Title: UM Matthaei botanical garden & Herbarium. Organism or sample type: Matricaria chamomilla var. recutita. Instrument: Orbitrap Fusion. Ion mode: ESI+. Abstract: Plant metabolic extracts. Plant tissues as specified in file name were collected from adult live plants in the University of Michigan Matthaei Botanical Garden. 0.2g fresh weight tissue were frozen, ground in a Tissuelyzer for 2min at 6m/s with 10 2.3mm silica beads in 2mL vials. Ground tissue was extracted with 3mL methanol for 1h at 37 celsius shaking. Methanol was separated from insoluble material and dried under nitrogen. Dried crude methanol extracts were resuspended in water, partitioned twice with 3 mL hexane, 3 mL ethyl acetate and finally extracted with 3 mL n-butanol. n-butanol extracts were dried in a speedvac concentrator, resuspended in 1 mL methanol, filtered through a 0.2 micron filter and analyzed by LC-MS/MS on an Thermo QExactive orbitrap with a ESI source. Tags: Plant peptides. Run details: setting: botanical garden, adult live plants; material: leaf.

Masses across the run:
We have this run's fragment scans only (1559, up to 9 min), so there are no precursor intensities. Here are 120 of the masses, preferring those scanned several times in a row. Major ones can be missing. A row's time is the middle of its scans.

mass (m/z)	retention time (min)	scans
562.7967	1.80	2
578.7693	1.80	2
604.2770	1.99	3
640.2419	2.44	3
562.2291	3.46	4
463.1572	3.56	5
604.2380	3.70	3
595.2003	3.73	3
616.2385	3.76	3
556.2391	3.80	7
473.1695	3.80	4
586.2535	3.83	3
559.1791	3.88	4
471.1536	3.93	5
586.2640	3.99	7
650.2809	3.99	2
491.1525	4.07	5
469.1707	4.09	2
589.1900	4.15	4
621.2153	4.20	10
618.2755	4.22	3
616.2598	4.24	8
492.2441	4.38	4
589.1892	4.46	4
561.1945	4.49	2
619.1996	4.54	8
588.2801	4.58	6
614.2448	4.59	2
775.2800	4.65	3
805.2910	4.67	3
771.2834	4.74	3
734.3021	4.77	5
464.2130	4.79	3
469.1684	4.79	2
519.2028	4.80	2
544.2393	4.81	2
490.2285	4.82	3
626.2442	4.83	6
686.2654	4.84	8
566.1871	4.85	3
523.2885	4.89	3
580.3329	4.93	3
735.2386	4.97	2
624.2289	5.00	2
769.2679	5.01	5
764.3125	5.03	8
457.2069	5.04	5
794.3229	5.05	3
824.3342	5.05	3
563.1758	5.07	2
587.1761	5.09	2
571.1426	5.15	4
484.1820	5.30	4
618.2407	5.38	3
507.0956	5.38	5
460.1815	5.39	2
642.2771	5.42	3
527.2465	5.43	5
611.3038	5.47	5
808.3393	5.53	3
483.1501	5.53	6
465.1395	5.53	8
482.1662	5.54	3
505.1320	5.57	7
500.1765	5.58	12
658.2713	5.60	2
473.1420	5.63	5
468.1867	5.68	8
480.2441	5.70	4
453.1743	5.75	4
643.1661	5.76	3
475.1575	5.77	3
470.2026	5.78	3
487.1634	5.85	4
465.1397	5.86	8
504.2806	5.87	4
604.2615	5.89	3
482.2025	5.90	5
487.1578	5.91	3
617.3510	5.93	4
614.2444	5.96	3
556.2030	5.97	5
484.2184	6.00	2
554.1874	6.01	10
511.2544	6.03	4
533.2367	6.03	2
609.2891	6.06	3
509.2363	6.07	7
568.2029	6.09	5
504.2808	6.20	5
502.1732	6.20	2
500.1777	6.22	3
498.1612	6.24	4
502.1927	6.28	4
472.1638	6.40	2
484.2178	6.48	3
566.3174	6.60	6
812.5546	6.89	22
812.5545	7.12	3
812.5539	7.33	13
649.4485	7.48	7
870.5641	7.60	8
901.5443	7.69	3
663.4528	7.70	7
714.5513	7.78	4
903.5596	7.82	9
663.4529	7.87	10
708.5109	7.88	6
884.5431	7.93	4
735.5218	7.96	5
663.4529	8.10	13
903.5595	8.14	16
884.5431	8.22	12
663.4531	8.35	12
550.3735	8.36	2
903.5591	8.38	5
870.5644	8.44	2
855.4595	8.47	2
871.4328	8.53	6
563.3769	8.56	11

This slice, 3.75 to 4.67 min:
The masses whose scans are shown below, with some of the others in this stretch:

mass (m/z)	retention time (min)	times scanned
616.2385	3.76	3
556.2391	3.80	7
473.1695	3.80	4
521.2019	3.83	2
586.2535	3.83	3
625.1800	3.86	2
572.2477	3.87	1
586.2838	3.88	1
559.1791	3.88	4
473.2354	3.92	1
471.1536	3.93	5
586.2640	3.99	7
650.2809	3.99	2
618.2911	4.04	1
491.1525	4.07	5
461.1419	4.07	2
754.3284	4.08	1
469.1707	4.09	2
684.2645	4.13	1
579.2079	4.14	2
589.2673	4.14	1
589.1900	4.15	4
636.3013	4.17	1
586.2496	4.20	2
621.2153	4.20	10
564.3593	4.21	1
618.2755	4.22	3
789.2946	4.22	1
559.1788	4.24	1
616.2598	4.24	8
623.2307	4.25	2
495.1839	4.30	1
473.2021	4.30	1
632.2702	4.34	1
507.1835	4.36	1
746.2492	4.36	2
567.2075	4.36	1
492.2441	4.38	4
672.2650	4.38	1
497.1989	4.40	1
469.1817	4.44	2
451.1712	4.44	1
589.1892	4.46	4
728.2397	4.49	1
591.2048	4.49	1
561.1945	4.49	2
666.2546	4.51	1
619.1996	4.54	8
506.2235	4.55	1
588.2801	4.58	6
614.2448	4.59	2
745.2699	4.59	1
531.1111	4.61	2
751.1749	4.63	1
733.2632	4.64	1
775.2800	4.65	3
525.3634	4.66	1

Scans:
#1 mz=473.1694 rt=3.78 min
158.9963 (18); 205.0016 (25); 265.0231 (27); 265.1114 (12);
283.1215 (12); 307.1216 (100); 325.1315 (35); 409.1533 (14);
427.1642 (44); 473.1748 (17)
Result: Losses from the precursor: CH2O2 to 427.1642, CH2O2 + H2O to 409.1533. Formula candidates: C19H29N4O8S+ 0.14.

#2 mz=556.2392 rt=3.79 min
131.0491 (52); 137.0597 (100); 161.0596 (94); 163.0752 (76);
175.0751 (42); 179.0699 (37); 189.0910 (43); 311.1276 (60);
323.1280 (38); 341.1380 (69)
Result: Tentatively COc1cc(C(OC2OC(CO)C(O)C(O)C2O)C(CO)Oc2ccc(C=CCO)cc2OC)ccc1O or a related isomer (C26H34O12, [M+NH4]+).
Fragment ions: 189.0910 C12H13O2+; 179.0699 C10H11O3+; 175.0751 C11H11O2+; 163.0752 C10H11O2+; 161.0596 C10H9O2+; 137.0597 C8H9O2+; 131.0491 C9H7O+

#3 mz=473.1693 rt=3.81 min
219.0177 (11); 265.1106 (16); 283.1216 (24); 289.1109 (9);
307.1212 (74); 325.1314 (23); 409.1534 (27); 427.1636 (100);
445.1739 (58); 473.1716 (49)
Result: Likely metal adduct ion.

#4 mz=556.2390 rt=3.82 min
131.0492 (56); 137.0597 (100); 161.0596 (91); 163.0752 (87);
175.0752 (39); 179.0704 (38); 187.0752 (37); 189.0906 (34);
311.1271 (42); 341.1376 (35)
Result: Tentatively COc1cc(C(OC2OC(CO)C(O)C(O)C2O)C(CO)Oc2ccc(C=CCO)cc2OC)ccc1O or a related isomer (C26H34O12, [M+NH4]+).
Fragment ions: 189.0906 C12H13O2+; 187.0752 C12H11O2+; 179.0704 C10H11O3+; 175.0752 C11H11O2+; 163.0752 C10H11O2+; 161.0596 C10H9O2+; 137.0597 C8H9O2+; 131.0492 C9H7O+

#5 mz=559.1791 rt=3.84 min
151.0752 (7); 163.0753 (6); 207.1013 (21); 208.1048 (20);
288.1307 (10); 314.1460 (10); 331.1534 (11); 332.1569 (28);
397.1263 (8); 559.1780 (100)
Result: Best ion formula, uncertain: C26H32NaO12+. This scan alone may not settle the call.
Fragment ions: 559.1780 precursor; 397.1263 C20H22NaO7+ (loss of C6H10O5); 207.1013 C12H15O3+; 163.0753 C10H11O2+; 151.0752 C9H11O2+
Chance of each structure for C26H32O12 [M+Na]+: CC(C)(O)CCc1c(OC2OC(CO)C(O)C(O)C2O)cc(O)c2c1OC(c1ccc(O)cc1)C(O)C2=O (6%); CC(C)(O)CCc1c(OC2OC(CO)C(O)C(O)C2O)cc2c(c1O)C(=O)C(O)C(c1ccc(O)cc1)O2 (4%); not listed (90%)

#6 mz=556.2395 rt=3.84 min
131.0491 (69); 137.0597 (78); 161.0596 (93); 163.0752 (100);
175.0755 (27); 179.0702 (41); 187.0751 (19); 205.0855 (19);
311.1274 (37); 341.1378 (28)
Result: Tentatively COc1cc(C(OC2OC(CO)C(O)C(O)C2O)C(CO)Oc2ccc(C=CCO)cc2OC)ccc1O or a related isomer (C26H34O12, [M+NH4]+).
Fragment ions: 205.0855 C12H13O3+; 187.0751 C12H11O2+; 179.0702 C10H11O3+; 175.0755 C11H11O2+; 163.0752 C10H11O2+; 161.0596 C10H9O2+; 137.0597 C8H9O2+; 131.0491 C9H7O+

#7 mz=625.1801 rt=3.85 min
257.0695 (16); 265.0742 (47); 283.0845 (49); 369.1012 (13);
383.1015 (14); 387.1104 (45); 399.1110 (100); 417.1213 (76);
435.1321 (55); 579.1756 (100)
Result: Best ion formula, uncertain: C28H33O16+. This scan alone may not settle the call.

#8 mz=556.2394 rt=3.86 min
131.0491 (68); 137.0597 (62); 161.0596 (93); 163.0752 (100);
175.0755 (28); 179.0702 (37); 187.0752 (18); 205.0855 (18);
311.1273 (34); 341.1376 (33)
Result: Tentatively COc1cc(C(OC2OC(CO)C(O)C(O)C2O)C(CO)Oc2ccc(C=CCO)cc2OC)ccc1O or a related isomer (C26H34O12, [M+NH4]+).
Fragment ions: 205.0855 C12H13O3+; 187.0752 C12H11O2+; 179.0702 C10H11O3+; 175.0755 C11H11O2+; 163.0752 C10H11O2+; 161.0596 C10H9O2+; 137.0597 C8H9O2+; 131.0491 C9H7O+

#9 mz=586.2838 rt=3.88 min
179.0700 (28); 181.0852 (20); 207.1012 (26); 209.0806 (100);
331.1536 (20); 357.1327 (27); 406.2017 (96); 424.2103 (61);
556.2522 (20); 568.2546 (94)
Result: Composition C28H44NO12+; not identified further. This scan alone may not settle the call.
Fragment ions: 568.2546 C28H40O12+•; 556.2522 C27H40O12+•; 406.2017 C25H28NO4+; 331.1536 C19H23O5+; 209.0806 C11H13O4+; 207.1012 C12H15O3+; 181.0852 C10H13O3+; 179.0700 C10H11O3+

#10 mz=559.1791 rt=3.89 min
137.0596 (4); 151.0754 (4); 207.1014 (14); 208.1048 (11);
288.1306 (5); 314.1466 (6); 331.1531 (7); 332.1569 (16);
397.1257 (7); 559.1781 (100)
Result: Best ion formula, uncertain: C26H32NaO12+. This scan alone may not settle the call.
Fragment ions: 559.1781 precursor; 397.1257 C20H22NaO7+ (loss of C6H10O5); 207.1014 C12H15O3+; 151.0754 C9H11O2+; 137.0596 C8H9O2+
Chance of each structure for C26H32O12 [M+Na]+: CC(C)(O)CCc1c(OC2OC(CO)C(O)C(O)C2O)cc(O)c2c1OC(c1ccc(O)cc1)C(O)C2=O (6%); CC(C)(O)CCc1c(OC2OC(CO)C(O)C(O)C2O)cc2c(c1O)C(=O)C(O)C(c1ccc(O)cc1)O2 (4%); not listed (90%)

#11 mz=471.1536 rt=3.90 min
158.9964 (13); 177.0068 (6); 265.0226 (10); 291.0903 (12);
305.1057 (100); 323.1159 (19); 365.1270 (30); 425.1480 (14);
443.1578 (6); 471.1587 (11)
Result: Reads as iron adduct ion (FeC18H31N4O7+).

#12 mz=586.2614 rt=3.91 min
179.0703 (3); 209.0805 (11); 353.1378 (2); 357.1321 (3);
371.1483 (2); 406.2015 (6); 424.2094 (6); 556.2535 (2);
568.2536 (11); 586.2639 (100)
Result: Losses from the precursor: H2O to 568.2536, CH2O to 556.2535, C6H10O5 to 424.2094.

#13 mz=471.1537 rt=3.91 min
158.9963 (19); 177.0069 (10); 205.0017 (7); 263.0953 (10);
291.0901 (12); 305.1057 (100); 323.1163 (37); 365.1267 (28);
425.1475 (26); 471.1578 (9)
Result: Losses from the precursor: CH2O2 to 425.1475, C6H12O6 to 291.0901. Formula candidates: C18H31O12S+ 0.54. If C18H31O12S+: assigned product ions: 425.1475 C17H29O10S+, 365.1267 C15H25O8S+, 323.1163 C13H23O7S+, 305.1057 C13H21O6S+, 291.0901 C12H19O6S+, 263.0953 C11H19O5S+, 205.0017 C3H9O8S+, 158.9963 C2H7O6S+.

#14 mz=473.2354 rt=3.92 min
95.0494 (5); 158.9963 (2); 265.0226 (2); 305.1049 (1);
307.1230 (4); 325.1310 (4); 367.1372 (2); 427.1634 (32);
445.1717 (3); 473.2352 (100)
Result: Composition C21H38NaO10+; not identified further. This scan alone may not settle the call.

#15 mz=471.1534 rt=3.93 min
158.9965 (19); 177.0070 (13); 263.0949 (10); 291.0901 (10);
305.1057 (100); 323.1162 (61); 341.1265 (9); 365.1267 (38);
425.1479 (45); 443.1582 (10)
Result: Reads as iron adduct ion (FeC18H31N4O7+).

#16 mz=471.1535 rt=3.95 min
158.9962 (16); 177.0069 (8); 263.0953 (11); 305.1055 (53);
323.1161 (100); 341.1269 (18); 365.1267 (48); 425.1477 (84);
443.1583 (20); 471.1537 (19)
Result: Losses from the precursor: CO to 443.1583, CH2O2 to 425.1477.

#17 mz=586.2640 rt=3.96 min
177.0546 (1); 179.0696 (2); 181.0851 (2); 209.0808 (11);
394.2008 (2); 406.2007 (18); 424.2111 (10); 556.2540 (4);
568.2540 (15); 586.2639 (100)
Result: Losses from the precursor: H2O to 568.2540, CH2O to 556.2540, C6H10O5 to 424.2111, C6H12O6 to 406.2007. Formula candidates: C31H40NO10+ 0.81; C29H41NNaO10+ 0.09. Top candidate: [M+H]+ of C31H39NO10. If C31H40NO10+: fragments: 568.2540 C31H38NO9+, 556.2540 C30H38NO9+, 424.2111 C25H30NO5+, 406.2007 C25H28NO4+, 394.2008 C24H28NO4+, 209.0808 C11H13O4+, 179.0696 C10H11O3+, 177.0546 C10H9O3+.

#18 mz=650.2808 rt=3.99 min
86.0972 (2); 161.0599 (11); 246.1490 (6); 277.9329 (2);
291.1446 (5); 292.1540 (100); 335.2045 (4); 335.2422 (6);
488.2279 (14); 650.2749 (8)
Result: Best ion formula, uncertain: C32H44NO13+. Another ion of the same compound would help confirm this.
Fragment ions: 650.2749 precursor; 488.2279 C26H34NO8+ (loss of C6H10O5); 335.2422 C17H35O6+; 292.1540 C16H22NO4+; 291.1446 C13H23O7+; 246.1490 C15H20NO2+; 161.0599 C10H9O2+

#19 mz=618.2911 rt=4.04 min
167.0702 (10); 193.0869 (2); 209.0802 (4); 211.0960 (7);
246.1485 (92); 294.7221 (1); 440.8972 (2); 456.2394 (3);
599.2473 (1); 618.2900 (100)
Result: Formula candidates: C32H44NO11+ 0.54. If C32H44NO11+: assigned ions: 246.1485 C15H20NO2+, 211.0960 C11H15O4+, 209.0802 C11H13O4+, 167.0702 C9H11O3+.

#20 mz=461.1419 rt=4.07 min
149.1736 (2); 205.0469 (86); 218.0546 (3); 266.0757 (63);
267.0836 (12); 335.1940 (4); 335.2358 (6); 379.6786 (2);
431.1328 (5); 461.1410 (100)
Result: Ion C21H26NaO10+, likely [M+Na]+ of C21H26O10; structure open.
Fragment ions: 461.1410 precursor; 431.1328 C20H24NaO9+ (loss of CH2O); 267.0836 C11H16NaO6+ (loss of C10H10O4); 266.0757 C11H15NaO6+•; 205.0469 C9H10NaO4+
Chance of each structure for C21H26O10 [M+Na]+: COc1cc(C(=O)C(CO)Oc2c(OC)cc(C(O)C(O)CO)cc2OC)ccc1O (in silico) (23%); not listed (77%)

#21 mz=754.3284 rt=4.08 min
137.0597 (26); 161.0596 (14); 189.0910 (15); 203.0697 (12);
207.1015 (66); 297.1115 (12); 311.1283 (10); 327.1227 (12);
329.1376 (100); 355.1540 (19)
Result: Best ion formula, uncertain: C36H52NO16+.
Fragment ions: 355.1540 C21H23O5+; 329.1376 C19H21O5+; 327.1227 C19H19O5+; 311.1283 C19H19O4+; 297.1115 C18H17O4+; 207.1015 C12H15O3+; 203.0697 C12H11O3+; 189.0910 C12H13O2+; 161.0596 C10H9O2+; 137.0597 C8H9O2+

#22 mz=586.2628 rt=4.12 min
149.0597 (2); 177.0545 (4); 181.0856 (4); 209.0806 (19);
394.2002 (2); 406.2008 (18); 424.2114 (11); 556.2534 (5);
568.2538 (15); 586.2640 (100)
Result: Losses from the precursor: H2O to 568.2538, CH2O to 556.2534, C6H10O5 to 424.2114, C6H12O6 to 406.2008. Formula candidates: C31H40NO10+ 0.39; C29H41NNaO10+ 0.19.

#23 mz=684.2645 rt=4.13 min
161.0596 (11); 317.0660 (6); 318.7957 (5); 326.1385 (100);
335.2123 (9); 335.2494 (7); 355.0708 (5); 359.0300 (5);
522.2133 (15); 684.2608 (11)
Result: Best ion formula, uncertain: C33H43NNaO13+. Another ion of the same compound would help confirm this.
Fragment ions: 684.2608 precursor; 522.2133 C29H32NO8+; 326.1385 C19H20NO4+; 317.0660 C16H13O7+; 161.0596 C10H9O2+

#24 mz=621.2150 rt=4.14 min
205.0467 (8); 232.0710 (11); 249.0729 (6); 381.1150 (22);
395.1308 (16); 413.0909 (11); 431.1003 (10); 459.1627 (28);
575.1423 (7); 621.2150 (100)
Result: Tentatively COc1cc(C=CCO)cc(OC)c1OC(CO)C(O)c1cc(OC)c(OC2OC(CO)C(O)C(O)C2O)c(OC)c1 or a related isomer (C28H38O14, [M+Na]+).
Fragment ions: 621.2150 precursor; 459.1627 C22H28NaO9+ (loss of C6H10O5); 395.1308 C17H24NaO9+; 381.1150 C16H22NaO9+; 249.0729 C11H14NaO5+; 232.0710 C11H13NaO4+•; 205.0467 C9H10NaO4+
Chance of each structure for C28H38O14 [M+Na]+: COc1cc(C=CCO)cc(OC)c1OC(CO)C(O)c1cc(OC)c(OC2OC(CO)C(O)C(O)C2O)c(OC)c1 (16%); COc1cc(C(O)C(COC2OC(CO)C(O)C(O)C2O)Oc2c(OC)cc(C=CCO)cc2OC)cc(OC)c1O (7%); COc1cc(OC(CO)C(O)c2cc(OC)c(OC3OC(CO)C(O)C(O)C3O)c(OC)c2)c(OC)cc1C=CCO (4%); not listed (73%)

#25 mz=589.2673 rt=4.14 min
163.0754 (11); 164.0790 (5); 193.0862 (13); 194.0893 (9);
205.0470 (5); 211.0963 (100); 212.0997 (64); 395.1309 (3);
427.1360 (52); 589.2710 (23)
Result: Ion C27H42NO13+, likely [M+NH4]+ of C27H38O13; structure open. What was isolated is the M+1 isotope of that ion.

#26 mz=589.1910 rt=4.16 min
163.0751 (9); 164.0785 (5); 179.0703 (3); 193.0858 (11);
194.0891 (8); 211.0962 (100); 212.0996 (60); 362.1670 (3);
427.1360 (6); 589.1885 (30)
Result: Ion C27H34NaO13+, likely [M+Na]+ of C27H34O13; structure open.
Fragment ions: 589.1885 precursor; 427.1360 C21H24NaO8+ (loss of C6H10O5); 211.0962 C11H15O4+; 193.0858 C11H13O3+; 163.0751 C10H11O2+

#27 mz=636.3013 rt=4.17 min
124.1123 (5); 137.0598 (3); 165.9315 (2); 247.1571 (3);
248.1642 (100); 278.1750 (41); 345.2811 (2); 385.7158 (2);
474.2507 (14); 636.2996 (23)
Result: Losses from the precursor: C6H10O5 to 474.2507. Formula candidates: C32H46NO12+ 0.45; C27H51NNaO12S+ 0.32.

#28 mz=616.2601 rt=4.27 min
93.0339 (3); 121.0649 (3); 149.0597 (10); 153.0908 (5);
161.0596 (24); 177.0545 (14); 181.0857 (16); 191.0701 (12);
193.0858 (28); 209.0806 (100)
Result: Comes out with scan 24, and the two masses fit one molecule, C28H38O14, as [M+Na]+ there and [M+NH4]+ here. Tentatively COc1cc(C=CCO)cc(OC)c1OC(CO)C(O)c1cc(OC)c(OC2OC(CO)C(O)C(O)C2O)c(OC)c1 or a related isomer (C28H38O14, [M+NH4]+). Likely class: Lignan glycosides.
Fragment ions: 209.0806 C11H13O4+; 193.0858 C11H13O3+; 191.0701 C11H11O3+; 181.0857 C10H13O3+; 177.0545 C10H9O3+; 161.0596 C10H9O2+; 153.0908 C9H13O2+; 149.0597 C9H9O2+
Chance of each structure for C28H38O14 [M+NH4]+: COc1cc(C=CCO)cc(OC)c1OC(CO)C(O)c1cc(OC)c(OC2OC(CO)C(O)C(O)C2O)c(OC)c1 (11%); COc1cc(C(O)C(COC2OC(CO)C(O)C(O)C2O)Oc2c(OC)cc(C=CCO)cc2OC)cc(OC)c1O (9%); COc1cc(C(O)C(CO)Oc2c(OC)cc(C=CCOC3OC(CO)C(O)C(O)C3O)cc2OC)cc(OC)c1O (4%); COc1cc(C(O)C(COC2C(O)OC(CO)C(O)C2O)Oc2c(OC)cc(C=CCO)cc2OC)cc(OC)c1O (3%); not listed (73%)

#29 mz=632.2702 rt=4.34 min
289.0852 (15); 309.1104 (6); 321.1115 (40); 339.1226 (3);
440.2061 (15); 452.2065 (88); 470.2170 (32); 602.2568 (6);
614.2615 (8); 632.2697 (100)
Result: Ion C32H42NO12+, likely [M+H]+ of C32H41NO12; structure open.
Fragment ions: 632.2697 precursor; 614.2615 C32H40NO11+ (loss of H2O); 470.2170 C26H32NO7+ (loss of C6H10O5); 452.2065 C26H30NO6+ (loss of C6H12O6); 440.2061 C25H30NO6+ (loss of C7H12O6); 321.1115 C20H17O4+; 289.0852 C19H13O3+

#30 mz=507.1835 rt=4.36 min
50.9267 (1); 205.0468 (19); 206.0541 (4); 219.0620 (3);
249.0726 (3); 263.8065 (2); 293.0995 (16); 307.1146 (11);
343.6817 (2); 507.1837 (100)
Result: Ion C23H32NaO11+, likely [M+Na]+ of C23H32O11; structure open. This scan alone may not settle the call.
Fragment ions: 507.1837 precursor; 307.1146 C14H20NaO6+; 293.0995 C13H18NaO6+; 249.0726 C11H14NaO5+; 219.0620 C10H12NaO4+; 206.0541 C9H11NaO4+•; 205.0468 C9H10NaO4+

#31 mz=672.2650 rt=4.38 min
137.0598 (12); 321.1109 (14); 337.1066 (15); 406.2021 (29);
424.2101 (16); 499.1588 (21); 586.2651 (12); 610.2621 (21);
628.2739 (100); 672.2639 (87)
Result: Ion C34H42NO13+, likely [M+H]+ of C34H41NO13; structure open. This scan alone may not settle the call.
Fragment ions: 672.2639 precursor; 628.2739 C33H42NO11+ (loss of CO2); 586.2651 C31H40NO10+ (loss of C3H2O3); 499.1588 C26H27O10+ (loss of C8H15NO3); 406.2021 C25H28NO4+; 337.1066 C20H17O5+; 321.1109 C20H17O4+; 137.0598 C8H9O2+

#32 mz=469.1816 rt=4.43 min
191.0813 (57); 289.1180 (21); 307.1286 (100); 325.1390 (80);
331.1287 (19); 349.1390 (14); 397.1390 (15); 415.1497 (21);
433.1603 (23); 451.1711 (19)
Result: Best ion formula, uncertain: C21H29N2O10+.
Fragment ions: 451.1711 C21H27N2O9+ (loss of H2O); 433.1603 C21H25N2O8+ (loss of 2 H2O); 415.1497 C21H23N2O7+ (loss of 3 H2O); 397.1390 C21H21N2O6+; 349.1390 C17H21N2O6+ (loss of C4H8O4); 331.1287 C17H19N2O5+ (loss of C4H10O5); 325.1390 C15H21N2O6+ (loss of C6H8O4); 307.1286 C15H19N2O5+ (loss of C6H10O5); 289.1180 C15H17N2O4+ (loss of C6H12O6); 191.0813 C10H11N2O2+

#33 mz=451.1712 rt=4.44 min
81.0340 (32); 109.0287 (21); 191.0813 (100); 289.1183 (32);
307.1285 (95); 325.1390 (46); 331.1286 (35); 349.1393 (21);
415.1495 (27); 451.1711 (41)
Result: Losses from the precursor: 2 H2O to 415.1495, C6H10O5 to 289.1183. Formula candidates: C21H27N2O9+ 0.71. Top candidate: [M+H]+ of C21H26N2O9. If C21H27N2O9+: fragment formulas: 415.1495 C21H23N2O7+, 349.1393 C17H21N2O6+, 331.1286 C17H19N2O5+, 325.1390 C15H21N2O6+, 307.1285 C15H19N2O5+, 289.1183 C15H17N2O4+, 191.0813 C10H11N2O2+, 109.0287 C6H5O2+, 81.0340 C5H5O+.

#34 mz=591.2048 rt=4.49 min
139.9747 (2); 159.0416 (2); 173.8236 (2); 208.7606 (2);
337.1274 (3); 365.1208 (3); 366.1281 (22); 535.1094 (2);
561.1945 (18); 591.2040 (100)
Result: Ion C27H36NaO13+, likely [M+Na]+ of C27H36O13; structure open.
Fragment ions: 591.2040 precursor; 561.1945 C26H34NaO12+ (loss of CH2O); 366.1281 C16H23NaO8+•; 365.1208 C16H22NaO8+; 159.0416 C8H8NaO2+

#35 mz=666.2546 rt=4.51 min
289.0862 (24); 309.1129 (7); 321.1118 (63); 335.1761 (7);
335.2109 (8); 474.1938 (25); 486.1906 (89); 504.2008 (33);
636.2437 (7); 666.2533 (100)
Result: Best ion formula, uncertain: C35H40NO12+.
Fragment ions: 666.2533 precursor; 636.2437 C34H38NO11+ (loss of CH2O); 504.2008 C29H30NO7+ (loss of C6H10O5); 486.1906 C29H28NO6+ (loss of C6H12O6); 474.1938 C28H28NO6+ (loss of C7H12O6); 321.1118 C20H17O4+; 309.1129 C19H17O4+; 289.0862 C19H13O3+

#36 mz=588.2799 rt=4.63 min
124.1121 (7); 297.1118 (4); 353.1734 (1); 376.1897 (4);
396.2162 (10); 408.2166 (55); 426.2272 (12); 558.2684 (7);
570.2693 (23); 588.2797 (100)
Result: Ion C31H42NO10+, likely [M+H]+ of C31H41NO10; structure open.
Fragment ions: 588.2797 precursor; 570.2693 C31H40NO9+ (loss of H2O); 558.2684 C30H40NO9+ (loss of CH2O); 426.2272 C25H32NO5+ (loss of C6H10O5); 408.2166 C25H30NO4+ (loss of C6H12O6); 396.2162 C24H30NO4+ (loss of C7H12O6); 376.1897 C24H26NO3+; 297.1118 C18H17O4+; 124.1121 C8H14N+

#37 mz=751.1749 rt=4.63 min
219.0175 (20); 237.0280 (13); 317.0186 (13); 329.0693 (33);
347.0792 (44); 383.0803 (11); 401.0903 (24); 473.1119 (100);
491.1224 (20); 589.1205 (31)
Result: Losses from the precursor: C6H10O5 to 589.1205.

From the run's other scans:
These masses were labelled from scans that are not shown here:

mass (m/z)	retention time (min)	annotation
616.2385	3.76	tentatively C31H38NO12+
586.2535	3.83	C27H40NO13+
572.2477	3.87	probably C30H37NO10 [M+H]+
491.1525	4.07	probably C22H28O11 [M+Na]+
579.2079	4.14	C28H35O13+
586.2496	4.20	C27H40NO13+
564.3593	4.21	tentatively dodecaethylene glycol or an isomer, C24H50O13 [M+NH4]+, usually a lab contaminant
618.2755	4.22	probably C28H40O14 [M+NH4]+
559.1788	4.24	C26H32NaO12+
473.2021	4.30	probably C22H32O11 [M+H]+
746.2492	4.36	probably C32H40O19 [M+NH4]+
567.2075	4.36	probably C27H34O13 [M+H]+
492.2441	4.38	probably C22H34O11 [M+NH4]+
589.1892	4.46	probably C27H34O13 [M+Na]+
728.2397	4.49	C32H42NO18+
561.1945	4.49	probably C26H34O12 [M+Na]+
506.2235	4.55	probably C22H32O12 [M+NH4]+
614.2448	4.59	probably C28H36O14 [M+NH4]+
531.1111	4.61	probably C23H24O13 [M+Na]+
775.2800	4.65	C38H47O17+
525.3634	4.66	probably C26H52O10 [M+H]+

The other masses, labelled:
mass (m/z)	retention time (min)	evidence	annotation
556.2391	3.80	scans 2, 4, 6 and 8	tentatively COc1cc(C(OC2OC(CO)C(O)C(O)C2O)C(CO)Oc2ccc(C=CCO)cc2OC)ccc1O or an isomer, C26H34O12 [M+NH4]+
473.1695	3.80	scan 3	probably a metal adduct ion
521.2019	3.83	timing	probably [M+H-H2O]+ of the molecule that gives 556.2391 (C26H34O12)
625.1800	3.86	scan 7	tentatively C28H33O16+
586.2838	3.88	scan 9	probably C28H44NO12+
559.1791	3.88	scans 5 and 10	tentatively C26H32NaO12+
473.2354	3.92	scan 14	probably C21H38NaO10+
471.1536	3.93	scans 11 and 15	probably an iron adduct ion
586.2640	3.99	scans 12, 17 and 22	no label
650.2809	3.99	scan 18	tentatively C32H44NO13+
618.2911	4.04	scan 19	no label
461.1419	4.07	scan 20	probably C21H26O10 [M+Na]+
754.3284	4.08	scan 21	tentatively C36H52NO16+
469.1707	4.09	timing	probably [M+H]+ of the molecule that gives 491.1525 (C22H28O11)
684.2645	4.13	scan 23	tentatively C33H43NNaO13+
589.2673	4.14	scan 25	perhaps an isotope peak of C27H42NO13+
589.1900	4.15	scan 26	probably C27H34O13 [M+Na]+
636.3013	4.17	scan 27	no label
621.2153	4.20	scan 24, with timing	probably [M+Na]+ of the molecule that gives 616.2598 (C28H38O14)
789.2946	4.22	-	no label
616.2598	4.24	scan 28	tentatively COc1cc(C=CCO)cc(OC)c1OC(CO)C(O)c1cc(OC)c(OC2OC(CO)C(O)C(O)C2O)c(OC)c1 or an isomer, C28H38O14 [M+NH4]+
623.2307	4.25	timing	probably [M+Na]+ of the molecule that gives 618.2755 (C28H40O14)
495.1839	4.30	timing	probably [M+Na]+ of the molecule that gives 473.2021 (C22H32O11)
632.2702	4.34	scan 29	probably C32H41NO12 [M+H]+
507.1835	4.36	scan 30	probably C23H32O11 [M+Na]+
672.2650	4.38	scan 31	probably C34H41NO13 [M+H]+
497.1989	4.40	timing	probably [M+Na]+ of the molecule that gives 492.2441 (C22H34O11)
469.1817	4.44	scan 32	tentatively C21H29N2O10+
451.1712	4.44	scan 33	no label
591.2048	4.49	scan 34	probably C27H36O13 [M+Na]+
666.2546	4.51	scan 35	tentatively C35H40NO12+
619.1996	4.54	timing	probably [M+Na]+ of the molecule that gives 614.2448 (C28H36O14)
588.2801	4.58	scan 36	probably C31H41NO10 [M+H]+
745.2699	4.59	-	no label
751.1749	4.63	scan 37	no label
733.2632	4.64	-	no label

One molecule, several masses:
- At 3.80 min, 2 masses probably come from one molecule, tentatively COc1cc(C(OC2OC(CO)C(O)C(O)C2O)C(CO)Oc2ccc(C=CCO)cc2OC)ccc1O or an isomer (C26H34O12): 556.2391 [M+NH4]+ and 521.2019 [M+H-H2O]+.
- At 4.07 min, 2 masses probably come from one molecule, C22H28O11: 491.1525 [M+Na]+ and 469.1707 [M+H]+.
- At 4.22 min, 2 masses probably come from one molecule, C28H40O14: 618.2755 [M+NH4]+ and 623.2307 [M+Na]+.
- At 4.24 min, 2 masses probably come from one molecule, tentatively COc1cc(C=CCO)cc(OC)c1OC(CO)C(O)c1cc(OC)c(OC2OC(CO)C(O)C(O)C2O)c(OC)c1 or an isomer (C28H38O14): 616.2598 [M+NH4]+ and 621.2153 [M+Na]+.
- At 4.30 min, 2 masses probably come from one molecule, C22H32O11: 473.2021 [M+H]+ and 495.1839 [M+Na]+.
- At 4.38 min, 2 masses probably come from one molecule, C22H34O11: 492.2441 [M+NH4]+ and 497.1989 [M+Na]+.
- At 4.59 min, 2 masses probably come from one molecule, C28H36O14: 614.2448 [M+NH4]+ and 619.1996 [M+Na]+.